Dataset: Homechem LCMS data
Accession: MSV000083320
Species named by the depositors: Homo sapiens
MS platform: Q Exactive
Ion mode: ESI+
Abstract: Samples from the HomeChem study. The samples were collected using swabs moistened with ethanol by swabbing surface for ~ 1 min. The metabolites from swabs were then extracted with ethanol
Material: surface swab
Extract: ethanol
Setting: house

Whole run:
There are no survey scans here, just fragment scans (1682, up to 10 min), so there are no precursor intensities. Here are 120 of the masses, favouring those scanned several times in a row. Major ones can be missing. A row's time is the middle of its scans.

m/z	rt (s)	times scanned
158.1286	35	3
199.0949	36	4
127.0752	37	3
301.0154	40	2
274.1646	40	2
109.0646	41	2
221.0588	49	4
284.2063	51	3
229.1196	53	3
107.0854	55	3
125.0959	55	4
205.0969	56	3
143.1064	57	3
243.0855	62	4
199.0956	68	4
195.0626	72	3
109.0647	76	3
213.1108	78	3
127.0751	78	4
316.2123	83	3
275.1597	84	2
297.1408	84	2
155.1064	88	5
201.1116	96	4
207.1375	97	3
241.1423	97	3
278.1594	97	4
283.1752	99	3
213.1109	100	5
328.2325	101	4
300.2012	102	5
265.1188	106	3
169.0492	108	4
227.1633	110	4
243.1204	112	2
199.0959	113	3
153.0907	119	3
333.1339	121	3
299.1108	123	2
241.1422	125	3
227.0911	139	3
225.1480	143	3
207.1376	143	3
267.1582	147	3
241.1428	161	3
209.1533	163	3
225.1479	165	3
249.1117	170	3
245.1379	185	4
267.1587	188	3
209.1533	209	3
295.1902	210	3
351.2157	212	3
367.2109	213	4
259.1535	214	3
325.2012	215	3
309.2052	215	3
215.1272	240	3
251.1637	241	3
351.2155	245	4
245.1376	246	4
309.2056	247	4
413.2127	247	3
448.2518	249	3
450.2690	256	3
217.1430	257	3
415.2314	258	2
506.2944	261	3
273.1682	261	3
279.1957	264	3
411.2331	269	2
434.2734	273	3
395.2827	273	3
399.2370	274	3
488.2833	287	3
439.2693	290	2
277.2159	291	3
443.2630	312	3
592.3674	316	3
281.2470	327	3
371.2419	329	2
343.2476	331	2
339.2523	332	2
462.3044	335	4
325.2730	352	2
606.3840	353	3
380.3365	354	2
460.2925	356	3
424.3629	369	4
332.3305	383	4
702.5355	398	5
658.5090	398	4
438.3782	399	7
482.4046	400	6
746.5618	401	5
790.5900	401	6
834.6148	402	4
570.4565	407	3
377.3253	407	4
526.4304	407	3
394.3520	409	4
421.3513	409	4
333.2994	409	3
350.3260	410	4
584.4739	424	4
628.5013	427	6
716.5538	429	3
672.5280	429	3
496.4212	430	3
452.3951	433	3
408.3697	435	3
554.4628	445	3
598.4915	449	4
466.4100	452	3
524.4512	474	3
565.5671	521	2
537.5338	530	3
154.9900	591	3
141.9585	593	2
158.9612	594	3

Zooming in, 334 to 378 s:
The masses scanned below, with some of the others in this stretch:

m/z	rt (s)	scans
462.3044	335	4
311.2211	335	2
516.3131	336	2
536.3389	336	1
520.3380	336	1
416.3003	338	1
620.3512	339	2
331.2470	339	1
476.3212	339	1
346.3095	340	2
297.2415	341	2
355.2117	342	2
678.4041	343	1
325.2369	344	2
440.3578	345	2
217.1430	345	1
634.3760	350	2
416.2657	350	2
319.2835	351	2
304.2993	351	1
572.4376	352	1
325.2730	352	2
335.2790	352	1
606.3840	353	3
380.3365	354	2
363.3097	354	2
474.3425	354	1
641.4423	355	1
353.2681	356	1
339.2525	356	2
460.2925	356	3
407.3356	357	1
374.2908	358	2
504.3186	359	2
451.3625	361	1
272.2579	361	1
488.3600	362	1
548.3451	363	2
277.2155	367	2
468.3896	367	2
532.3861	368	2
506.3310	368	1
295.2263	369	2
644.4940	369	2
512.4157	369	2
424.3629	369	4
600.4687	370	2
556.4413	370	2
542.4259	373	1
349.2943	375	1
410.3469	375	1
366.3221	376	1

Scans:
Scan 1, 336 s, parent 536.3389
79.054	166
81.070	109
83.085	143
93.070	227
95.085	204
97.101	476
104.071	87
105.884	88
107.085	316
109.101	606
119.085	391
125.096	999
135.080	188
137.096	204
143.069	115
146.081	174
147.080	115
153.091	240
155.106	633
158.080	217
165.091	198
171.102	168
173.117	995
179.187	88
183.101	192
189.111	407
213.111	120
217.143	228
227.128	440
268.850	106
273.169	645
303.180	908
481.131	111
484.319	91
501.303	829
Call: Neutral losses: H2O + NH3 to 501.303. Fragments with one fitting formula: 173.117 C9H17O3+, 171.102 C9H15O3+, 155.106 C9H15O2+, 146.081 C6H12NO3+, 137.096 C9H13O+, 135.080 C9H11O+, 125.096 C8H13O+, 119.085 C9H11+, 109.101 C8H13+, 107.085 C8H11+, 104.071 C4H10NO2+, 97.101 C7H13+, 95.085 C7H11+, 93.070 C7H9+, 83.085 C6H11+, 81.070 C6H9+, 79.054 C6H7+. No confident formula. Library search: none.

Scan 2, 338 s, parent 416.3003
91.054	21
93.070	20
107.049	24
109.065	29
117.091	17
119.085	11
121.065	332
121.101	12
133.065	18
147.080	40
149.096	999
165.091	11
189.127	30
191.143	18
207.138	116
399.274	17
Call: Best ion formula, uncertain: C22H42NO6+. Estimated probability 0.67.
Annotated peaks: m/z 121.065 C8H9O+; m/z 147.080 C10H11O+; m/z 149.096 C10H13O+; m/z 207.138 C13H19O2+

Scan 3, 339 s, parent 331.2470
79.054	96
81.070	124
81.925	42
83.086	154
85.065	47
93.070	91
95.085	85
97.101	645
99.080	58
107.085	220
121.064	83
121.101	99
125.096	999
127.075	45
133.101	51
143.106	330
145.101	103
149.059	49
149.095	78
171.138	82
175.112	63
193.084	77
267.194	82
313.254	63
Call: Ion C18H35O5+, likely [M+H]+ of C18H34O5; structure open. Estimated probability 0.97.
Annotated peaks: m/z 79.054 C6H7+; m/z 81.070 C6H9+; m/z 83.086 C6H11+; m/z 85.065 C5H9O+; m/z 93.070 C7H9+; m/z 95.085 C7H11+; m/z 97.101 C7H13+; m/z 99.080 C6H11O+; m/z 107.085 C8H11+; m/z 121.064 C8H9O+; m/z 121.101 C9H13+; m/z 125.096 C8H13O+; m/z 127.075 C7H11O2+; m/z 133.101 C10H13+; m/z 143.106 C8H15O2+; m/z 145.101 C11H13+; m/z 149.059 C9H9O2+; m/z 149.095 C10H13O+; m/z 171.138 C10H19O2+; m/z 175.112 C12H15O+; m/z 267.194 C16H27O3+
Ranked candidates for C18H34O5 [M+H]+: CCOC(=O)CCCCCCCOC(=O)CCCCCCCO (in silico), p=9%; O=C(O)CCCCCCCCCOC(=O)CCCCCCCO (in silico), p=3%; other, p=88%

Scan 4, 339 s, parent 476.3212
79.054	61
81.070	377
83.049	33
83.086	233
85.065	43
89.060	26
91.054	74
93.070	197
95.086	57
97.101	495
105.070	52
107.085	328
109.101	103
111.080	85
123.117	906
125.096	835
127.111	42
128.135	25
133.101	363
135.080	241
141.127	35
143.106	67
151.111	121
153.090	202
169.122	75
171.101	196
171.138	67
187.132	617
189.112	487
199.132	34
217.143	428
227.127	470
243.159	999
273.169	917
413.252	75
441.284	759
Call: Ion C24H46NO8+, likely [M+NH4]+ of C24H42O8; structure open. Estimated probability 1.00.
Annotated peaks: m/z 79.054 C6H7+; m/z 81.070 C6H9+; m/z 83.086 C6H11+; m/z 85.065 C5H9O+; m/z 91.054 C7H7+; m/z 93.070 C7H9+; m/z 95.086 C7H11+; m/z 97.101 C7H13+; m/z 105.070 C8H9+; m/z 107.085 C8H11+; m/z 109.101 C8H13+; m/z 111.080 C7H11O+; m/z 123.117 C9H15+; m/z 125.096 C8H13O+; m/z 127.111 C8H15O+; m/z 133.101 C10H13+; m/z 135.080 C9H11O+; m/z 143.106 C8H15O2+; m/z 151.111 C10H15O+; m/z 153.090 C9H13O2+; m/z 169.122 C10H17O2+; m/z 171.101 C9H15O3+; m/z 171.138 C10H19O2+; m/z 187.132 C10H19O3+; m/z 189.112 C9H17O4+; m/z 217.143 C11H21O4+; m/z 227.127 C12H19O4+; m/z 243.159 C13H23O4+; m/z 273.169 C14H25O5+; m/z 413.252 C22H37O7+; m/z 441.284 C24H41O7+

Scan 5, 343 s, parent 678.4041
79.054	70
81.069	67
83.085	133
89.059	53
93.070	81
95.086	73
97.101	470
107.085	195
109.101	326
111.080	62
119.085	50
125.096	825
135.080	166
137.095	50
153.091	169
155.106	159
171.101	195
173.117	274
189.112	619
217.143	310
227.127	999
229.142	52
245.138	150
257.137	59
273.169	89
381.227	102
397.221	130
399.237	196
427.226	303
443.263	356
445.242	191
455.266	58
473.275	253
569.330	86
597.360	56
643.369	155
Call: Ion C33H60NO13+, likely [M+NH4]+ of C33H56O13; structure open. Estimated probability 0.97.
Annotated peaks: m/z 79.054 C6H7+; m/z 81.069 C6H9+; m/z 83.085 C6H11+; m/z 89.059 C4H9O2+; m/z 93.070 C7H9+; m/z 95.086 C7H11+; m/z 97.101 C7H13+; m/z 107.085 C8H11+; m/z 109.101 C8H13+; m/z 111.080 C7H11O+; m/z 119.085 C9H11+; m/z 125.096 C8H13O+; m/z 135.080 C9H11O+; m/z 137.095 C9H13O+; m/z 153.091 C9H13O2+; m/z 155.106 C9H15O2+; m/z 171.101 C9H15O3+; m/z 173.117 C9H17O3+; m/z 189.112 C9H17O4+; m/z 217.143 C11H21O4+; m/z 227.127 C12H19O4+; m/z 229.142 C12H21O4+; m/z 245.138 C12H21O5+; m/z 257.137 C13H21O5+; m/z 273.169 C14H25O5+; m/z 381.227 C21H33O6+; m/z 397.221 C21H33O7+; m/z 399.237 C21H35O7+; m/z 443.263 C23H39O8+; m/z 445.242 C22H37O9+; m/z 473.275 C24H41O9+; m/z 569.330 C30H49O10+; m/z 597.360 C32H53O10+; m/z 643.369 C33H55O12+

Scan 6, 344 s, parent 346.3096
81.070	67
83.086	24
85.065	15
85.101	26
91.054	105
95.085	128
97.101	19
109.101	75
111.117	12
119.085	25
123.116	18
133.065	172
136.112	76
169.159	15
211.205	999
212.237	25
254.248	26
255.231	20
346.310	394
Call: Ion C23H40NO+, likely [M]+ of C23H40NO; structure open. Estimated probability 0.97. Likely class: Benzene and substituted derivatives.
Annotated peaks: m/z 81.070 C6H9+; m/z 91.054 C7H7+; m/z 95.085 C7H11+; m/z 109.101 C8H13+; m/z 133.065 C9H9O+; m/z 136.112 C9H14N+; m/z 211.205 C14H27O+; m/z 346.310 C23H40NO+ (precursor)
Ranked candidates for C23H40NO [M]+: CCCCCCCCCCC(=O)CCC[N+](C)(C)Cc1ccccc1 (in silico), p=17%; other, p=83%

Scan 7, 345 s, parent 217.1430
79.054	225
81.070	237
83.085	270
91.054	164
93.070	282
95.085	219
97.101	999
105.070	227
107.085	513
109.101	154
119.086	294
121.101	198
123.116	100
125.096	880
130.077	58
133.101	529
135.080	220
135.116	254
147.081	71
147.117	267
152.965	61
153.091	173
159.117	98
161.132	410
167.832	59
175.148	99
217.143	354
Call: A weak lead: MG 8:0;O, C11H22O5, [M+H-H2O]+. Estimated probability 0.66.
Annotated peaks: m/z 79.054 C6H7+; m/z 81.070 C6H9+; m/z 83.085 C6H11+; m/z 91.054 C7H7+; m/z 93.070 C7H9+; m/z 95.085 C7H11+; m/z 97.101 C7H13+; m/z 105.070 C8H9+; m/z 107.085 C8H11+; m/z 109.101 C8H13+; m/z 119.086 C9H11+; m/z 121.101 C9H13+; m/z 123.116 C9H15+; m/z 125.096 C8H13O+; m/z 133.101 C10H13+; m/z 135.080 C9H11O+; m/z 135.116 C10H15+; m/z 153.091 C9H13O2+; m/z 217.143 C11H21O4+ (precursor)

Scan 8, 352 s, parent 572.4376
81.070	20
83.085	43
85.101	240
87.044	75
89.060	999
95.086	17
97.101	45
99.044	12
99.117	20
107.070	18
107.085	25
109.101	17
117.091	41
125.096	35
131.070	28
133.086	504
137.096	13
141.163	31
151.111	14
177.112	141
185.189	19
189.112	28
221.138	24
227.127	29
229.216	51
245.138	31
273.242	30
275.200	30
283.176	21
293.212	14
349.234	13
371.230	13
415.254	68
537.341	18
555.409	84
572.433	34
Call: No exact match. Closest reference: Polidocanol, CCCCCCCCCCCCOCCOCCOCCOCCOCCOCCOCCOCCOCCO ([M+NH4]+ 600.4681), shifted by -28.0313 (-C2H4). 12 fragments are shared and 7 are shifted. Ion C28H62NO10+, neutral C28H58O10. Reads as C2H4 fewer (chain two carbons shorter). Treat the relationship as a lead only.
Annotated peaks: m/z 83.085 C6H11+; m/z 85.101 C6H13+; m/z 87.044 C4H7O2+; m/z 89.060 C4H9O2+; m/z 97.101 C7H13+; m/z 99.117 C7H15+; m/z 107.070 C4H11O3+; m/z 117.091 C6H13O2+; m/z 131.070 C6H11O3+; m/z 133.086 C6H13O3+; m/z 141.163 C10H21+; m/z 177.112 C8H17O4+; m/z 185.189 C12H25O+; m/z 221.138 C10H21O5+; m/z 229.216 C14H29O2+; m/z 273.242 C16H33O3+; m/z 415.254 C18H39O10+; m/z 555.409 C28H59O10+; m/z 572.433 C28H62NO10+ (precursor)

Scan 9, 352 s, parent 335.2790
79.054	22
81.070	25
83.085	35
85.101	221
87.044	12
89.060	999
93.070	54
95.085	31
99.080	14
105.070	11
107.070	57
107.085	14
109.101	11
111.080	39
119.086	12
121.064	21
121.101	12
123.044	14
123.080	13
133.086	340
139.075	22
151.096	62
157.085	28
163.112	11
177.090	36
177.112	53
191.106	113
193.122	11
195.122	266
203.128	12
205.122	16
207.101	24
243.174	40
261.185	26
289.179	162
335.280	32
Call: Ion C18H39O5+, likely [M+H]+ of C18H38O5; structure open. Estimated probability 0.96. Likely class: Organooxygen compounds.
Annotated peaks: m/z 85.101 C6H13+; m/z 93.070 C7H9+; m/z 107.070 C4H11O3+; m/z 151.096 C6H15O4+; m/z 195.122 C8H19O5+; m/z 335.280 C18H39O5+ (precursor)

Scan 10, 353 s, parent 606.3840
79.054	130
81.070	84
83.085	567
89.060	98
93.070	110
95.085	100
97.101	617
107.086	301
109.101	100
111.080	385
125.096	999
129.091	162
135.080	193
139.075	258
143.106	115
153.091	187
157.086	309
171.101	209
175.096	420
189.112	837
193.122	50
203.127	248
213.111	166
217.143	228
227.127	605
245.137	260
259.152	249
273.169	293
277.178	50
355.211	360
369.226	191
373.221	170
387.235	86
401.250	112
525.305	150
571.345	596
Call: Ion C30H56NO11+, likely [M+NH4]+ of C30H52O11; structure open. Estimated probability 0.99.
Annotated peaks: m/z 79.054 C6H7+; m/z 81.070 C6H9+; m/z 83.085 C6H11+; m/z 89.060 C4H9O2+; m/z 93.070 C7H9+; m/z 95.085 C7H11+; m/z 97.101 C7H13+; m/z 107.086 C8H11+; m/z 109.101 C8H13+; m/z 111.080 C7H11O+; m/z 125.096 C8H13O+; m/z 129.091 C7H13O2+; m/z 135.080 C9H11O+; m/z 139.075 C8H11O2+; m/z 143.106 C8H15O2+; m/z 153.091 C9H13O2+; m/z 157.086 C8H13O3+; m/z 171.101 C9H15O3+; m/z 175.096 C8H15O4+; m/z 189.112 C9H17O4+; m/z 193.122 C12H17O2+; m/z 203.127 C10H19O4+; m/z 213.111 C11H17O4+; m/z 217.143 C11H21O4+; m/z 227.127 C12H19O4+; m/z 245.137 C12H21O5+; m/z 259.152 C13H23O5+; m/z 273.169 C14H25O5+; m/z 277.178 C17H25O3+; m/z 355.211 C19H31O6+; m/z 369.226 C20H33O6+; m/z 373.221 C19H33O7+; m/z 525.305 C28H45O9+; m/z 571.345 C30H51O10+

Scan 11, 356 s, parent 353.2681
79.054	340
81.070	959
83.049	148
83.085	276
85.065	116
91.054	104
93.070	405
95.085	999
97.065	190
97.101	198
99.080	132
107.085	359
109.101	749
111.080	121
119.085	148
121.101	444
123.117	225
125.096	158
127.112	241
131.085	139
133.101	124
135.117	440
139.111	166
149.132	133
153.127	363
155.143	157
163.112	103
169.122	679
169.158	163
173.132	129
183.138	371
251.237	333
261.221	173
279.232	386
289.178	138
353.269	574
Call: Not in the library, but it fragments like FA 20:3 offset by +46.0055 = +CH2O2. 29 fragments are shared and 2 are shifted. So [M+H]+ of C21H36O4. The scaffold is a hypothesis.
Annotated peaks: m/z 79.054 C6H7+; m/z 81.070 C6H9+; m/z 83.049 C5H7O+; m/z 83.085 C6H11+; m/z 85.065 C5H9O+; m/z 91.054 C7H7+; m/z 93.070 C7H9+; m/z 95.085 C7H11+; m/z 97.065 C6H9O+; m/z 97.101 C7H13+; m/z 99.080 C6H11O+; m/z 107.085 C8H11+; m/z 109.101 C8H13+; m/z 111.080 C7H11O+; m/z 119.085 C9H11+; m/z 121.101 C9H13+; m/z 123.117 C9H15+; m/z 131.085 C10H11+; m/z 133.101 C10H13+; m/z 135.117 C10H15+; m/z 149.132 C11H17+; m/z 153.127 C10H17O+; m/z 163.112 C11H15O+; m/z 169.122 C10H17O2+; m/z 173.132 C13H17+; m/z 183.138 C11H19O2+; m/z 353.269 C21H37O4+ (precursor)

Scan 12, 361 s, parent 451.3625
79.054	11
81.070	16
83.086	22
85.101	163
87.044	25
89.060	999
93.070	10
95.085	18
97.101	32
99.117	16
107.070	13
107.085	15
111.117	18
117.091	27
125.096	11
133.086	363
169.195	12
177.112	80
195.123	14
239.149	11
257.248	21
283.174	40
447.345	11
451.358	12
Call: Ion C24H51O7+, likely [M+H]+ of C24H50O7; structure open. Estimated probability 0.99.
Annotated peaks: m/z 85.101 C6H13+; m/z 451.358 C24H51O7+ (precursor)

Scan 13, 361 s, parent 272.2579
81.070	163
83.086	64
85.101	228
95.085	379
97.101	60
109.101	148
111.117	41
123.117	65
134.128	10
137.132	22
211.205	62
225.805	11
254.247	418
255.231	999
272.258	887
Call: Level 3: C16H33NO2 | [M+H]+ | Myristoyl Ethanolamide or isomer | C(CCCCCCCCCCC)CC(=O)NCCO In shorthand, NAE 14:0. Chain, branch and double-bond positions are not determined.
Annotated peaks: m/z 81.070 C6H9+; m/z 83.086 C6H11+; m/z 85.101 C6H13+; m/z 95.085 C7H11+; m/z 97.101 C7H13+; m/z 109.101 C8H13+; m/z 111.117 C8H15+; m/z 123.117 C9H15+; m/z 211.205 C14H27O+; m/z 254.247 C16H32NO+; m/z 255.231 C16H31O2+; m/z 272.258 C16H34NO2+ (precursor)

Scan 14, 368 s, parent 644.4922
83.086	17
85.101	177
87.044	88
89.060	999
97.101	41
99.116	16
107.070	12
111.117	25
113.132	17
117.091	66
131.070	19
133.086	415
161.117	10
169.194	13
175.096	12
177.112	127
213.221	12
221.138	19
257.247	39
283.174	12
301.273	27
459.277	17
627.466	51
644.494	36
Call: Ion formula C32H70NO11+; adduct and structure open. Estimated probability 0.99.
Annotated peaks: m/z 85.101 C6H13+; m/z 87.044 C4H7O2+; m/z 89.060 C4H9O2+; m/z 97.101 C7H13+; m/z 117.091 C6H13O2+; m/z 133.086 C6H13O3+; m/z 177.112 C8H17O4+; m/z 627.466 C32H67O11+; m/z 644.494 C32H70NO11+ (precursor)

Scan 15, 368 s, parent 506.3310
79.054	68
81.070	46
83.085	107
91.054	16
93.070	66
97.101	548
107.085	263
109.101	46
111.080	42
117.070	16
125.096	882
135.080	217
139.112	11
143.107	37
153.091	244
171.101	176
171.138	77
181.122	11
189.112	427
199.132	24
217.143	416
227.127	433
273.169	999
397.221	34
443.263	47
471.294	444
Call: Ion C25H48NO9+, likely [M+NH4]+ of C25H44O9; structure open. Estimated probability 0.99.
Annotated peaks: m/z 79.054 C6H7+; m/z 81.070 C6H9+; m/z 83.085 C6H11+; m/z 93.070 C7H9+; m/z 97.101 C7H13+; m/z 107.085 C8H11+; m/z 109.101 C8H13+; m/z 111.080 C7H11O+; m/z 125.096 C8H13O+; m/z 135.080 C9H11O+; m/z 153.091 C9H13O2+; m/z 171.101 C9H15O3+; m/z 171.138 C10H19O2+; m/z 189.112 C9H17O4+; m/z 217.143 C11H21O4+; m/z 227.127 C12H19O4+; m/z 273.169 C14H25O5+; m/z 443.263 C23H39O8+; m/z 471.294 C25H43O8+

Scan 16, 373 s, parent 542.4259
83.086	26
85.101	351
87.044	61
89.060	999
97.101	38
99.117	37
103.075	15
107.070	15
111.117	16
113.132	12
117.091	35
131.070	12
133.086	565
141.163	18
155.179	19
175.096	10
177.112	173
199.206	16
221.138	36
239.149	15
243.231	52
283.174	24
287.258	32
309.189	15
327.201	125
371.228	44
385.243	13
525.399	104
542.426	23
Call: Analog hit: Polidocanol | CCCCCCCCCCCCOCCOCCOCCOCCOCCOCCOCCOCCOCCO | [M+NH4]+ | delta -58.0419 | -C3H6O. 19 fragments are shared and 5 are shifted. Formula C27H56O9, [M+NH4]+. The link is tentative.
Annotated peaks: m/z 83.086 C6H11+; m/z 85.101 C6H13+; m/z 87.044 C4H7O2+; m/z 89.060 C4H9O2+; m/z 97.101 C7H13+; m/z 99.117 C7H15+; m/z 103.075 C5H11O2+; m/z 107.070 C4H11O3+; m/z 111.117 C8H15+; m/z 113.132 C8H17+; m/z 117.091 C6H13O2+; m/z 131.070 C6H11O3+; m/z 133.086 C6H13O3+; m/z 155.179 C11H23+; m/z 175.096 C8H15O4+; m/z 177.112 C8H17O4+; m/z 199.206 C13H27O+; m/z 221.138 C10H21O5+; m/z 239.149 C10H23O6+; m/z 243.231 C15H31O2+; m/z 283.174 C12H27O7+; m/z 327.201 C14H31O8+; m/z 371.228 C16H35O9+; m/z 525.399 C27H57O9+; m/z 542.426 C27H60NO9+ (precursor)

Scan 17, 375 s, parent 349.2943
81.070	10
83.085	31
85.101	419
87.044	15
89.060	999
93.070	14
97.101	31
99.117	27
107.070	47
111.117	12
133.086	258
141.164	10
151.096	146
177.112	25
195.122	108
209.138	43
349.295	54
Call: Ion formula C19H41O5+; adduct and structure open. Estimated probability 1.00.
Annotated peaks: m/z 85.101 C6H13+; m/z 107.070 C4H11O3+; m/z 151.096 C6H15O4+; m/z 195.122 C8H19O5+; m/z 209.138 C9H21O5+; m/z 349.295 C19H41O5+ (precursor)

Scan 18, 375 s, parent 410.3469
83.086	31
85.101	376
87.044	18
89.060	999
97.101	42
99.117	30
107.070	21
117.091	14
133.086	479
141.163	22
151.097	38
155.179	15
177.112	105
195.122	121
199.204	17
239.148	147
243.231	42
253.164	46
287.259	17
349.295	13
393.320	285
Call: Ion C21H48NO6+, likely [M+NH4]+ of C21H44O6; structure open. Estimated probability 0.99.
Annotated peaks: m/z 85.101 C6H13+; m/z 97.101 C7H13+; m/z 195.122 C8H19O5+; m/z 239.148 C10H23O6+; m/z 253.164 C11H25O6+; m/z 393.320 C21H45O6+
Ranked candidates for C21H44O6 [M+NH4]+: 2-[2-[2-[2-(2-undecoxyethoxy)ethoxy]ethoxy]ethoxy]ethanol, CCCCCCCCCCCOCCOCCOCCOCCOCCO, p=11%; CCCCCCCCCCOCC(C)OCCOCCOCCOCCO (in silico), p=6%; CCCCCCCCCCOCCCOCCOCCOCCOCCO (in silico), p=5%; other, p=78%

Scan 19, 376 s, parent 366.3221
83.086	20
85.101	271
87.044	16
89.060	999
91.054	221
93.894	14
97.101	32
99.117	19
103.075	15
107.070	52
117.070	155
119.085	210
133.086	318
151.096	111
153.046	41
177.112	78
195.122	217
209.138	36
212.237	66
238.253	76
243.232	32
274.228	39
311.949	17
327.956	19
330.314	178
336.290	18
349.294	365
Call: Ion C19H44NO5+, likely [M+NH4]+ of C19H40O5; structure open. Estimated probability 0.97.
Annotated peaks: m/z 85.101 C6H13+; m/z 91.054 C7H7+; m/z 107.070 C4H11O3+; m/z 117.070 C9H9+; m/z 119.085 C9H11+; m/z 151.096 C6H15O4+; m/z 195.122 C8H19O5+; m/z 238.253 C16H32N+; m/z 349.294 C19H41O5+
Ranked candidates for C19H40O5 [M+NH4]+: 2-[2-[2-(2-undecoxyethoxy)ethoxy]ethoxy]ethanol, CCCCCCCCCCCOCCOCCOCCOCCO, p=23%; other, p=77%

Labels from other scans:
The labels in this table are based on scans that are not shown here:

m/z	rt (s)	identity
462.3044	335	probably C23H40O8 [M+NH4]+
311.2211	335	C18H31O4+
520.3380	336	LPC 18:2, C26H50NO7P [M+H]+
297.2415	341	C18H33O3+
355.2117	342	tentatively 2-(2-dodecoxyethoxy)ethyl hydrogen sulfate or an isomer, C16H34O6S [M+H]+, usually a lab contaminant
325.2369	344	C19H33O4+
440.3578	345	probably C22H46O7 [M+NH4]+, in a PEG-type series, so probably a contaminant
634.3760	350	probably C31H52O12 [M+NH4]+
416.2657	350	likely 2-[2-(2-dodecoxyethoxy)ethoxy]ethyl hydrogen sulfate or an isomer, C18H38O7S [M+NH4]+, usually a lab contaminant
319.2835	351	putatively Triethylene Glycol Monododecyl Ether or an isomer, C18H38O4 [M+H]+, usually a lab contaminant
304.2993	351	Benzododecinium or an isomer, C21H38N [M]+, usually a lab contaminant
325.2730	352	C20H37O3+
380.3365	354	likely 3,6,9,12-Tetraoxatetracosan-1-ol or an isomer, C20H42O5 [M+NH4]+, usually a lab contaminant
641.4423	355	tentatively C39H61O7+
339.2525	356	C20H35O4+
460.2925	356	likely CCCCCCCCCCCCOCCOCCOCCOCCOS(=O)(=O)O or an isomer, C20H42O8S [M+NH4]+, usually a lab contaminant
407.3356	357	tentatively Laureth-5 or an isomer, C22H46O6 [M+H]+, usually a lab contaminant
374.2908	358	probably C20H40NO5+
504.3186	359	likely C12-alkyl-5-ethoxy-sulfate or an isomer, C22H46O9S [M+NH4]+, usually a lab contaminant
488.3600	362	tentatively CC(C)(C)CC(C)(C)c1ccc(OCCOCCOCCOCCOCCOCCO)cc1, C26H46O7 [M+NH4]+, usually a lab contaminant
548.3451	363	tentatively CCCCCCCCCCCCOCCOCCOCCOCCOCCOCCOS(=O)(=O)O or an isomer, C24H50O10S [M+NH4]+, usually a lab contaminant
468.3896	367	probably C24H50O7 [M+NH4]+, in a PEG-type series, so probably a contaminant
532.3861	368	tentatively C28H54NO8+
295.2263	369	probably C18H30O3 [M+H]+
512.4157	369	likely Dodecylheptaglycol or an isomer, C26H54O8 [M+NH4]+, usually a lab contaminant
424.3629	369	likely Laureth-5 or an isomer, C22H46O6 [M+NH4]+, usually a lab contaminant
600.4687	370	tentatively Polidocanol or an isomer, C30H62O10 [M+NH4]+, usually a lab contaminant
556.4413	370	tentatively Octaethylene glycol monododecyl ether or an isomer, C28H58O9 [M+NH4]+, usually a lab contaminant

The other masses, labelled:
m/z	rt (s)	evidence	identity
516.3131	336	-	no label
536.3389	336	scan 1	no label
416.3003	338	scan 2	tentatively C22H42NO6+
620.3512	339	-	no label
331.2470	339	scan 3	probably C18H34O5 [M+H]+
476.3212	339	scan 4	probably C24H42O8 [M+NH4]+
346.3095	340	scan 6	probably C23H40NO [M]+
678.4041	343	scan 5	probably C33H56O13 [M+NH4]+
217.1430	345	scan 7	tentatively MG 8:0;O, C11H22O5 [M+H-H2O]+
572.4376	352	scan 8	probably C28H58O10 [M+NH4]+, in a PEG-type series, so probably a contaminant
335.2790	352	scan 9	probably C18H38O5 [M+H]+
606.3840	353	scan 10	probably C30H52O11 [M+NH4]+
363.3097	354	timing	probably [M+H]+ of the molecule that gives 380.3365 (likely 3,6,9,12-Tetraoxatetracosan-1-ol or an isomer), usually a lab contaminant
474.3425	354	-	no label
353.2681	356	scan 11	probably C21H36O4 [M+H]+
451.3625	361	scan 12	probably C24H50O7 [M+H]+
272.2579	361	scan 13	tentatively Myristoyl Ethanolamide or an isomer, C16H33NO2 [M+H]+
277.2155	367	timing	probably [M+H-H2O]+ of the molecule that gives 295.2263 (C18H30O3)
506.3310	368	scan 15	probably C25H44O9 [M+NH4]+
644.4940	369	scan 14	C32H70NO11+, in a PEG-type series, so probably a contaminant
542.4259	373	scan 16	probably C27H56O9 [M+NH4]+, in a PEG-type series, so probably a contaminant
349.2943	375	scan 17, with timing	probably [M+H]+ of the molecule that gives 366.3221 (C19H40O5), in a PEG-type series, so probably a contaminant
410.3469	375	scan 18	probably C21H44O6 [M+NH4]+, in a PEG-type series, so probably a contaminant
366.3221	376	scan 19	probably C19H40O5 [M+NH4]+, in a PEG-type series, so probably a contaminant

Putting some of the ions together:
- At 354 s, 2 masses probably come from one molecule, likely 3,6,9,12-Tetraoxatetracosan-1-ol or an isomer (C20H42O5), usually a lab contaminant: 380.3365 [M+NH4]+ and 363.3097 [M+H]+.
- At 369 s, 2 masses probably come from one molecule, C18H30O3: 295.2263 [M+H]+ and 277.2155 [M+H-H2O]+.
- At 376 s, 2 masses probably come from one molecule, C19H40O5, in a PEG-type series, so probably a contaminant: 366.3221 [M+NH4]+ and 349.2943 [M+H]+.